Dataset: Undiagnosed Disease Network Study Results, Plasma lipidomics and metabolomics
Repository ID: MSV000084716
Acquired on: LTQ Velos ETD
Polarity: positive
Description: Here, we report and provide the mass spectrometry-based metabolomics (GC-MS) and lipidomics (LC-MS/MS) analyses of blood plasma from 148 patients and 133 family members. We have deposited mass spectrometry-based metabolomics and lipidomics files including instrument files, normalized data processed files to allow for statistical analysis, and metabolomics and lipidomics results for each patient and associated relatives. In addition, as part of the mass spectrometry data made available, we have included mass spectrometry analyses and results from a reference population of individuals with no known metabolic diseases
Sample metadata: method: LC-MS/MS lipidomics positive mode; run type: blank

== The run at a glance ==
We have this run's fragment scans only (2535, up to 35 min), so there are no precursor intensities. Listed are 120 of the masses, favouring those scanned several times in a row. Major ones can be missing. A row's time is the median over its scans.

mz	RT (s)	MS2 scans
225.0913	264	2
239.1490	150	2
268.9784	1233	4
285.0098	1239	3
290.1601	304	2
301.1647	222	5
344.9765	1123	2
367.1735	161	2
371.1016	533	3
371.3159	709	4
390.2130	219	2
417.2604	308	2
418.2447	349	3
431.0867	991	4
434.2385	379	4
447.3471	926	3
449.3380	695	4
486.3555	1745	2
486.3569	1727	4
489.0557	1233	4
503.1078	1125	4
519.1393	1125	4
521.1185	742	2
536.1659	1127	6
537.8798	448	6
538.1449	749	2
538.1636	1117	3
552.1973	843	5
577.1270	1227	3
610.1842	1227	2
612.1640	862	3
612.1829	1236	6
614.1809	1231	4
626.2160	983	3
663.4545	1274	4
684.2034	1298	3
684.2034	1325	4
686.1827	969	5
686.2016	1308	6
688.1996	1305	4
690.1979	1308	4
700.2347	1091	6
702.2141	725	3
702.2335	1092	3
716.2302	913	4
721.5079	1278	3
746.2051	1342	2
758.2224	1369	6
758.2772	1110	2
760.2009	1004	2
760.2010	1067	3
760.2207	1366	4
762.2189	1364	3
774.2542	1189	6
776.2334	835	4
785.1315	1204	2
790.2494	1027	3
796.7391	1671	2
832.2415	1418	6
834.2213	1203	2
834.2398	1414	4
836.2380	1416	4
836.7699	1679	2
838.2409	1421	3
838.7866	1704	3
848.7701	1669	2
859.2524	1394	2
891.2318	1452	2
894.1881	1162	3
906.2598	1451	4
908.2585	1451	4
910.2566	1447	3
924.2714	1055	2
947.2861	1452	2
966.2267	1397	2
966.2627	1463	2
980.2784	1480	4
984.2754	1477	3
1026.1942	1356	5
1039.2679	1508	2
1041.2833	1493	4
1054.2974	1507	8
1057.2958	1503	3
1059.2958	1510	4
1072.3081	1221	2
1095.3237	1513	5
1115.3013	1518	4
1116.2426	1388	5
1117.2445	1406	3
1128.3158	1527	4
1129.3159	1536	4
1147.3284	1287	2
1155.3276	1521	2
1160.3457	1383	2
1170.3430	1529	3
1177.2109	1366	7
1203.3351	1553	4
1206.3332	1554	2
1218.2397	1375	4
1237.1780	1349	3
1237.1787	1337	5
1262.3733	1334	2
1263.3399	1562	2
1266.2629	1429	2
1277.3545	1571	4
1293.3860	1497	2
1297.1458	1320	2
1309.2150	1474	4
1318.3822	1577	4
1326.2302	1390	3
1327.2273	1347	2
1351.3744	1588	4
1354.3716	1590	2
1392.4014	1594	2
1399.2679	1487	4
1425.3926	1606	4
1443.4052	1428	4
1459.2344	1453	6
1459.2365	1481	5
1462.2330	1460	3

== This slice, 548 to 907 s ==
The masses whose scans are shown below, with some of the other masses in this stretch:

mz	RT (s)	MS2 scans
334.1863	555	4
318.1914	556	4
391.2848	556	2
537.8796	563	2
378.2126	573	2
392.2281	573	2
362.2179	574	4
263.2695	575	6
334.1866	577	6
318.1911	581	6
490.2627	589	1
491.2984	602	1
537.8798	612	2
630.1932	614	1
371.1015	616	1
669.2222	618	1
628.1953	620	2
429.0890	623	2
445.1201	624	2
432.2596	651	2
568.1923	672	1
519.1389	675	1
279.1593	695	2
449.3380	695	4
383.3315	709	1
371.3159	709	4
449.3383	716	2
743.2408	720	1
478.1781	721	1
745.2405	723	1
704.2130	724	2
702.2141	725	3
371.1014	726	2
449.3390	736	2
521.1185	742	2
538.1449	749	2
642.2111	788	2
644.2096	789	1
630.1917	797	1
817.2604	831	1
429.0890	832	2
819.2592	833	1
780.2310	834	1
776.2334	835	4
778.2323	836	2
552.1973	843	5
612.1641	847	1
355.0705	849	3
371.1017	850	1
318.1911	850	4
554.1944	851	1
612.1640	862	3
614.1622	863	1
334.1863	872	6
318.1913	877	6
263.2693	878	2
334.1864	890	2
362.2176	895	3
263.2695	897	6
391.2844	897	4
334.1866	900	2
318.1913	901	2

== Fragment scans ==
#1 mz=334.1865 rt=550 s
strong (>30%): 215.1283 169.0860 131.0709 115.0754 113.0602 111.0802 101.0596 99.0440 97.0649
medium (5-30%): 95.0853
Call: Ion formula probably C15H28NO7+. The call may need more than this one scan.
Peak assignments:
  m/z 215.1283 C11H19O4+
  m/z 169.0860 C9H13O3+
  m/z 131.0709 C6H11O3+
  m/z 115.0754 C6H11O2+
  m/z 113.0602 C6H9O2+
  m/z 111.0802 C7H11O+
  m/z 101.0596 C5H9O2+
  m/z 99.0440 C5H7O2+
  m/z 97.0649 C6H9O+
  m/z 95.0853 C7H11+

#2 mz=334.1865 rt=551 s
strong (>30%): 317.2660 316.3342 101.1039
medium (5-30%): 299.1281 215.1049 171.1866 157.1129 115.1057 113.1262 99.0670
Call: Formula: undetermined. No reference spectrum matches.

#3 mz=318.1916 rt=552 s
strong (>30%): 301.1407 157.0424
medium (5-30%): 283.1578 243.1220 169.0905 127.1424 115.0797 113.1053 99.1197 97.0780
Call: The ion is C15H28NO6+. This scan alone may not settle the call. Some main peaks are unassigned, so the spectrum may be mixed.

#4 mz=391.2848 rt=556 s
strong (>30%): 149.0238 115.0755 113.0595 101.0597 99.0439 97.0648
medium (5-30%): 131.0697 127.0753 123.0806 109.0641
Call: Likely formula C24H38O4 ([M+H]+, ion C24H39O4+).
Peak assignments:
  m/z 149.0238 C8H5O3+
  m/z 131.0697 C6H11O3+
  m/z 127.0753 C7H11O2+
  m/z 123.0806 C8H11O+
  m/z 115.0755 C6H11O2+
  m/z 113.0595 C6H9O2+
  m/z 109.0641 C7H9O+
  m/z 101.0597 C5H9O2+
  m/z 99.0439 C5H7O2+
  m/z 97.0648 C6H9O+

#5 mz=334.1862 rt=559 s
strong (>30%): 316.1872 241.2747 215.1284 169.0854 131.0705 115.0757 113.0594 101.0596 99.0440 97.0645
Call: Ion formula probably C15H28NO7+. The call may need more than this one scan.
Peak assignments:
  m/z 215.1284 C11H19O4+
  m/z 169.0854 C9H13O3+
  m/z 131.0705 C6H11O3+
  m/z 115.0757 C6H11O2+
  m/z 113.0594 C6H9O2+
  m/z 101.0596 C5H9O2+
  m/z 99.0440 C5H7O2+
  m/z 97.0645 C6H9O+

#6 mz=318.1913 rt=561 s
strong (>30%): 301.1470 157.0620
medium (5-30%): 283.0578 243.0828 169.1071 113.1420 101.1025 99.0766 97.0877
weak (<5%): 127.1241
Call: The ion is C15H28NO6+. This scan alone may not settle the call. Some main peaks are unassigned, so the spectrum may be mixed.

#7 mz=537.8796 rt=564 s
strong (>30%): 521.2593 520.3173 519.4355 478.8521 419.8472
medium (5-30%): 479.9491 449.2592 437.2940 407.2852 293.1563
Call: Reads as inorganic or metal-containing ion. This scan alone may not settle the call.

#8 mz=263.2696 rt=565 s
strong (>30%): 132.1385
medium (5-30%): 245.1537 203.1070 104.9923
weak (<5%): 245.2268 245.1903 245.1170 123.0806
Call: Ion formula probably C14H35N2O2+.
Peak assignments:
  m/z 132.1385 C7H18NO+

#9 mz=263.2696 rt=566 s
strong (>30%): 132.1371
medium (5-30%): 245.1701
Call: Ion formula probably C14H35N2O2+. This scan alone may not settle the call.

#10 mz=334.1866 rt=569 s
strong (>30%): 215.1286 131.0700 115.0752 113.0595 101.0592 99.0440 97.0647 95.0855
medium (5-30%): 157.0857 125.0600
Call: Ion formula probably C15H28NO7+. The call may need more than this one scan.
Peak assignments:
  m/z 215.1286 C11H19O4+
  m/z 157.0857 C8H13O3+
  m/z 131.0700 C6H11O3+
  m/z 125.0600 C7H9O2+
  m/z 115.0752 C6H11O2+
  m/z 113.0595 C6H9O2+
  m/z 101.0592 C5H9O2+
  m/z 99.0440 C5H7O2+
  m/z 97.0647 C6H9O+
  m/z 95.0855 C7H11+

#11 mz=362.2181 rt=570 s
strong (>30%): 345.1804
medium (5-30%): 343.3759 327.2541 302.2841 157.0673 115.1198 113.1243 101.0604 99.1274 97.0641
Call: The ion is C17H32NO7+. This scan alone may not settle the call.

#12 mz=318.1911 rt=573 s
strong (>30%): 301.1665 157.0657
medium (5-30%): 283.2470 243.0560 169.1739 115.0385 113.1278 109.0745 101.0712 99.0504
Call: Ion formula probably C15H28NO6+. This scan alone may not settle the call.

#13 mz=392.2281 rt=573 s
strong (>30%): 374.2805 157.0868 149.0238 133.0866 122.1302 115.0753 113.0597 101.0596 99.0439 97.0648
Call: Ion formula probably C18H34NO8+. This scan alone may not settle the call.
Peak assignments:
  m/z 157.0868 C8H13O3+
  m/z 149.0238 C8H5O3+
  m/z 133.0866 C6H13O3+
  m/z 115.0753 C6H11O2+
  m/z 113.0597 C6H9O2+
  m/z 101.0596 C5H9O2+
  m/z 99.0439 C5H7O2+
  m/z 97.0648 C6H9O+

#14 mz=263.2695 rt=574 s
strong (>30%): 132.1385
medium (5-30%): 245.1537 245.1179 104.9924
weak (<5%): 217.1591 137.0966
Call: Ion formula probably C14H35N2O2+.
Peak assignments:
  m/z 132.1385 C7H18NO+

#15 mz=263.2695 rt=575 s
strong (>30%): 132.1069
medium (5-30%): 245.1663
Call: Ion formula probably C14H35N2O2+. This scan alone may not settle the call. Some main peaks are unassigned, so the spectrum may be mixed.

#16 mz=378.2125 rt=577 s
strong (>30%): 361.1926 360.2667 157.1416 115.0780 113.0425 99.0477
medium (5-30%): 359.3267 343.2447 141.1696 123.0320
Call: Ion formula probably C17H32NO8+. The call may need more than this one scan.

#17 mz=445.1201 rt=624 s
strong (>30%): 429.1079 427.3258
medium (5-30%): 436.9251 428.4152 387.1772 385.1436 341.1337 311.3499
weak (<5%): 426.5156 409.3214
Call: Reads as siloxane background ion. This scan alone may not settle the call.

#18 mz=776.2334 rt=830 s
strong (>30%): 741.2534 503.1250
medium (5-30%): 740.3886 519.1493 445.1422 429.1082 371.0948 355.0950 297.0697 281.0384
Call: Reads as siloxane background ion. This scan alone may not settle the call.

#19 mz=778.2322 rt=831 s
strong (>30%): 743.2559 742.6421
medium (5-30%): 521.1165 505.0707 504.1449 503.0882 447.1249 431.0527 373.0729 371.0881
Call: Reads as siloxane background ion. This scan alone may not settle the call.

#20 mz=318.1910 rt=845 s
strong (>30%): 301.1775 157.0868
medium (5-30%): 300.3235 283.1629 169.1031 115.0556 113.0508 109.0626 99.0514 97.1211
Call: The ion is C15H28NO6+. This scan alone may not settle the call. Some main peaks are unassigned, so the spectrum may be mixed.

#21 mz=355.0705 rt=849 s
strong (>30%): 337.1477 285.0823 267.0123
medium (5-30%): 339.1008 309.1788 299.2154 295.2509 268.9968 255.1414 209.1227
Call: Reads as siloxane background ion. This scan alone may not settle the call.

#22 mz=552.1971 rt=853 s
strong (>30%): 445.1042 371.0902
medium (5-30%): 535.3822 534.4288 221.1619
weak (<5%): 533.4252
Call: Reads as siloxane background ion. This scan alone may not settle the call.

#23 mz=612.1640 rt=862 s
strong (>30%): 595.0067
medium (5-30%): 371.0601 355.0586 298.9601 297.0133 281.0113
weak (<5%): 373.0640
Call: Reads as siloxane background ion. This scan alone may not settle the call.

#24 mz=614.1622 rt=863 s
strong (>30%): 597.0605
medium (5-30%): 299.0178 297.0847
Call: Reads as siloxane background ion. This scan alone may not settle the call.

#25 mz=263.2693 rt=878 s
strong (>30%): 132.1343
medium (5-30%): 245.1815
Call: Ion formula probably C14H35N2O2+. This scan alone may not settle the call. Some main peaks are unassigned, so the spectrum may be mixed.

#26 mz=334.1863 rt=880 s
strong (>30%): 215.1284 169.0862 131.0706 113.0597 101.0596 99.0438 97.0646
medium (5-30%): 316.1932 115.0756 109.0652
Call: Ion formula probably C15H28NO7+. The call may need more than this one scan.
Peak assignments:
  m/z 215.1284 C11H19O4+
  m/z 169.0862 C9H13O3+
  m/z 131.0706 C6H11O3+
  m/z 115.0756 C6H11O2+
  m/z 113.0597 C6H9O2+
  m/z 109.0652 C7H9O+
  m/z 101.0596 C5H9O2+
  m/z 99.0438 C5H7O2+
  m/z 97.0646 C6H9O+

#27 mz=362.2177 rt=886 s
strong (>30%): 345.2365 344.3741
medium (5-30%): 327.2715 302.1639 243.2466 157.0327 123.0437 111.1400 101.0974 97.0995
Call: The ion is C17H32NO7+. This scan alone may not settle the call.

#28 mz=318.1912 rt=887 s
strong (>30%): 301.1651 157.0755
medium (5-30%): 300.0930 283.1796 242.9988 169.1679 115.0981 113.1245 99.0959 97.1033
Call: Likely formula C15H24O6 ([M+NH4]+, ion C15H28NO6+). This scan alone may not settle the call.
Peak assignments:
  m/z 301.1651 C15H25O6+

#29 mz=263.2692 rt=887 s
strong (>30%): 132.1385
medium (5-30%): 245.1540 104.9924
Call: Ion formula probably C14H35N2O2+.
Peak assignments:
  m/z 132.1385 C7H18NO+

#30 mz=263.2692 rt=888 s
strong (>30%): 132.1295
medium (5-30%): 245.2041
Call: Ion formula probably C14H35N2O2+. This scan alone may not settle the call. Some main peaks are unassigned, so the spectrum may be mixed.

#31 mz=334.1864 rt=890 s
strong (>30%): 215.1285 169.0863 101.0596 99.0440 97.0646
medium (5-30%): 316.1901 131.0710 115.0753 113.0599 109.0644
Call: Ion formula probably C15H28NO7+. The call may need more than this one scan.
Peak assignments:
  m/z 215.1285 C11H19O4+
  m/z 169.0863 C9H13O3+
  m/z 131.0710 C6H11O3+
  m/z 115.0753 C6H11O2+
  m/z 113.0599 C6H9O2+
  m/z 109.0644 C7H9O+
  m/z 101.0596 C5H9O2+
  m/z 99.0440 C5H7O2+
  m/z 97.0646 C6H9O+

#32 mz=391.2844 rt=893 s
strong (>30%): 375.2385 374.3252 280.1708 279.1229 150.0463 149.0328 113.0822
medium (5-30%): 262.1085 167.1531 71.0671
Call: Ion formula probably C24H39O4+. This scan alone may not settle the call. Some main peaks are unassigned, so the spectrum may be mixed.

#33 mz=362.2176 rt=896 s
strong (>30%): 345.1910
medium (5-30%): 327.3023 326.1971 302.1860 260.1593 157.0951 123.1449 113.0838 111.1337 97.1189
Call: Likely formula C17H28O7 ([M+NH4]+, ion C17H32NO7+). This scan alone may not settle the call.
Peak assignments:
  m/z 345.1910 C17H29O7+
  m/z 326.1971 C17H28NO5+

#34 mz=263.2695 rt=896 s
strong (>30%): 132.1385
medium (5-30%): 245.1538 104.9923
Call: Ion formula probably C14H35N2O2+.
Peak assignments:
  m/z 132.1385 C7H18NO+

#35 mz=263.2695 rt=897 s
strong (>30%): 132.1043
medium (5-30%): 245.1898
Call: Ion formula probably C14H35N2O2+. This scan alone may not settle the call. Some main peaks are unassigned, so the spectrum may be mixed.

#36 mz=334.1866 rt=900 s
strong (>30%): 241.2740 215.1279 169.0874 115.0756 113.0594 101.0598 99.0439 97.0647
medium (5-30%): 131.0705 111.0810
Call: Ion formula probably C15H28NO7+. The call may need more than this one scan.
Peak assignments:
  m/z 215.1279 C11H19O4+
  m/z 131.0705 C6H11O3+
  m/z 115.0756 C6H11O2+
  m/z 113.0594 C6H9O2+
  m/z 111.0810 C7H11O+
  m/z 101.0598 C5H9O2+
  m/z 99.0439 C5H7O2+
  m/z 97.0647 C6H9O+

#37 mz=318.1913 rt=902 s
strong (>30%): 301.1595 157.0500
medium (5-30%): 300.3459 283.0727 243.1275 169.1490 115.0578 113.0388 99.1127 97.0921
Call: The ion is C15H28NO6+. This scan alone may not settle the call. Some main peaks are unassigned, so the spectrum may be mixed.

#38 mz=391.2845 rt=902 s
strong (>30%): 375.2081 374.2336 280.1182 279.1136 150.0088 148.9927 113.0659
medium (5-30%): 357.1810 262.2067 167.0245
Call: Ion formula probably C24H39O4+. This scan alone may not settle the call. Some main peaks are unassigned, so the spectrum may be mixed.

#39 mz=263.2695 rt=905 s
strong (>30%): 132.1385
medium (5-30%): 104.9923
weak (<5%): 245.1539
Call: Ion formula probably C14H35N2O2+.
Peak assignments:
  m/z 132.1385 C7H18NO+

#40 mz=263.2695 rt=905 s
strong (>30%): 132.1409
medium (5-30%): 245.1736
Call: Ion formula probably C14H35N2O2+. This scan alone may not settle the call. Some main peaks are unassigned, so the spectrum may be mixed.

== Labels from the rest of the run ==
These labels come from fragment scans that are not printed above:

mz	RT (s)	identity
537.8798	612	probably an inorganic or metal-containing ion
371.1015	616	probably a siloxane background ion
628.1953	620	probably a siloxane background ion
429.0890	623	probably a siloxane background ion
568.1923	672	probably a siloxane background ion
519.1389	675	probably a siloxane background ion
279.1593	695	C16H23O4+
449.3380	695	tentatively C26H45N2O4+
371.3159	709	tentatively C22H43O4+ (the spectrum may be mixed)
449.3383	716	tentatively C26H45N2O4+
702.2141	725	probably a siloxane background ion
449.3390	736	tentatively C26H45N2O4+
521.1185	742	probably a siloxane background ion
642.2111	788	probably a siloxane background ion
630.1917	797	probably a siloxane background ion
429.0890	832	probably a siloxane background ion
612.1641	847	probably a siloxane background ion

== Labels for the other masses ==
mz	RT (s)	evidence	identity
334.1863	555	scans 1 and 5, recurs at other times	tentatively C15H28NO7+ (perhaps background, or a peak's tail)
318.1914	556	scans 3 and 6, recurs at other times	probably C15H28NO6+ (the spectrum may be mixed) (perhaps background, or a peak's tail)
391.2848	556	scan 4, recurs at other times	probably C24H38O4 [M+H]+ (perhaps background, or a peak's tail)
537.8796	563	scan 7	probably an inorganic or metal-containing ion
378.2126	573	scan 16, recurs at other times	tentatively C17H32NO8+ (perhaps background, or a peak's tail)
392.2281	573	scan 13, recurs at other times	tentatively C18H34NO8+ (perhaps background, or a peak's tail)
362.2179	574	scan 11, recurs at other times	probably C17H32NO7+ (perhaps background, or a peak's tail)
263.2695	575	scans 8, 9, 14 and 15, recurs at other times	tentatively C14H35N2O2+ (perhaps background, or a peak's tail)
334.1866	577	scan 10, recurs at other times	tentatively C15H28NO7+ (perhaps background, or a peak's tail)
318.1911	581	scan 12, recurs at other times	tentatively C15H28NO6+ (perhaps background, or a peak's tail)
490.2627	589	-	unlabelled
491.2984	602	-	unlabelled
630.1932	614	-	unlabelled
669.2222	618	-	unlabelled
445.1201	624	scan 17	probably a siloxane background ion
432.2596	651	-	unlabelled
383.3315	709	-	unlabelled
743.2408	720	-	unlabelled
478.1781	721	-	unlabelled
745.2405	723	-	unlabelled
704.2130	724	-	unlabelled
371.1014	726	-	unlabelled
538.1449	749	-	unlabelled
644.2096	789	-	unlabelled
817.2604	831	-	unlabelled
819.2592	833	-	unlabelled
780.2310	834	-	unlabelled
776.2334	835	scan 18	probably a siloxane background ion
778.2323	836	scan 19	probably a siloxane background ion
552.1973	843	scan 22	probably a siloxane background ion
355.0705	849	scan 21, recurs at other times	probably a siloxane background ion (perhaps background, or a peak's tail)
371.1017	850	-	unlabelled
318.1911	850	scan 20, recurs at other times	probably C15H28NO6+ (the spectrum may be mixed) (perhaps background, or a peak's tail)
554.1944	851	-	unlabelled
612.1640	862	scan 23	probably a siloxane background ion
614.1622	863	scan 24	probably a siloxane background ion
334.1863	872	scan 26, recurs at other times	tentatively C15H28NO7+ (perhaps background, or a peak's tail)
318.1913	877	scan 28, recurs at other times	probably C15H24O6 [M+NH4]+ (perhaps background, or a peak's tail)
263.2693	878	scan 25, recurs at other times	tentatively C14H35N2O2+ (the spectrum may be mixed) (perhaps background, or a peak's tail)
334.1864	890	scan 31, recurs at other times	tentatively C15H28NO7+ (perhaps background, or a peak's tail)
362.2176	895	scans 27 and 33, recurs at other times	probably C17H28O7 [M+NH4]+ (perhaps background, or a peak's tail)
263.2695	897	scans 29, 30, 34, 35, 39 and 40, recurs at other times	tentatively C14H35N2O2+ (perhaps background, or a peak's tail)
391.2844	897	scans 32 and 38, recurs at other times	tentatively C24H39O4+ (the spectrum may be mixed) (perhaps background, or a peak's tail)
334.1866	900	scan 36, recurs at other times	tentatively C15H28NO7+ (perhaps background, or a peak's tail)
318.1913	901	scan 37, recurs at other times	probably C15H28NO6+ (the spectrum may be mixed) (perhaps background, or a peak's tail)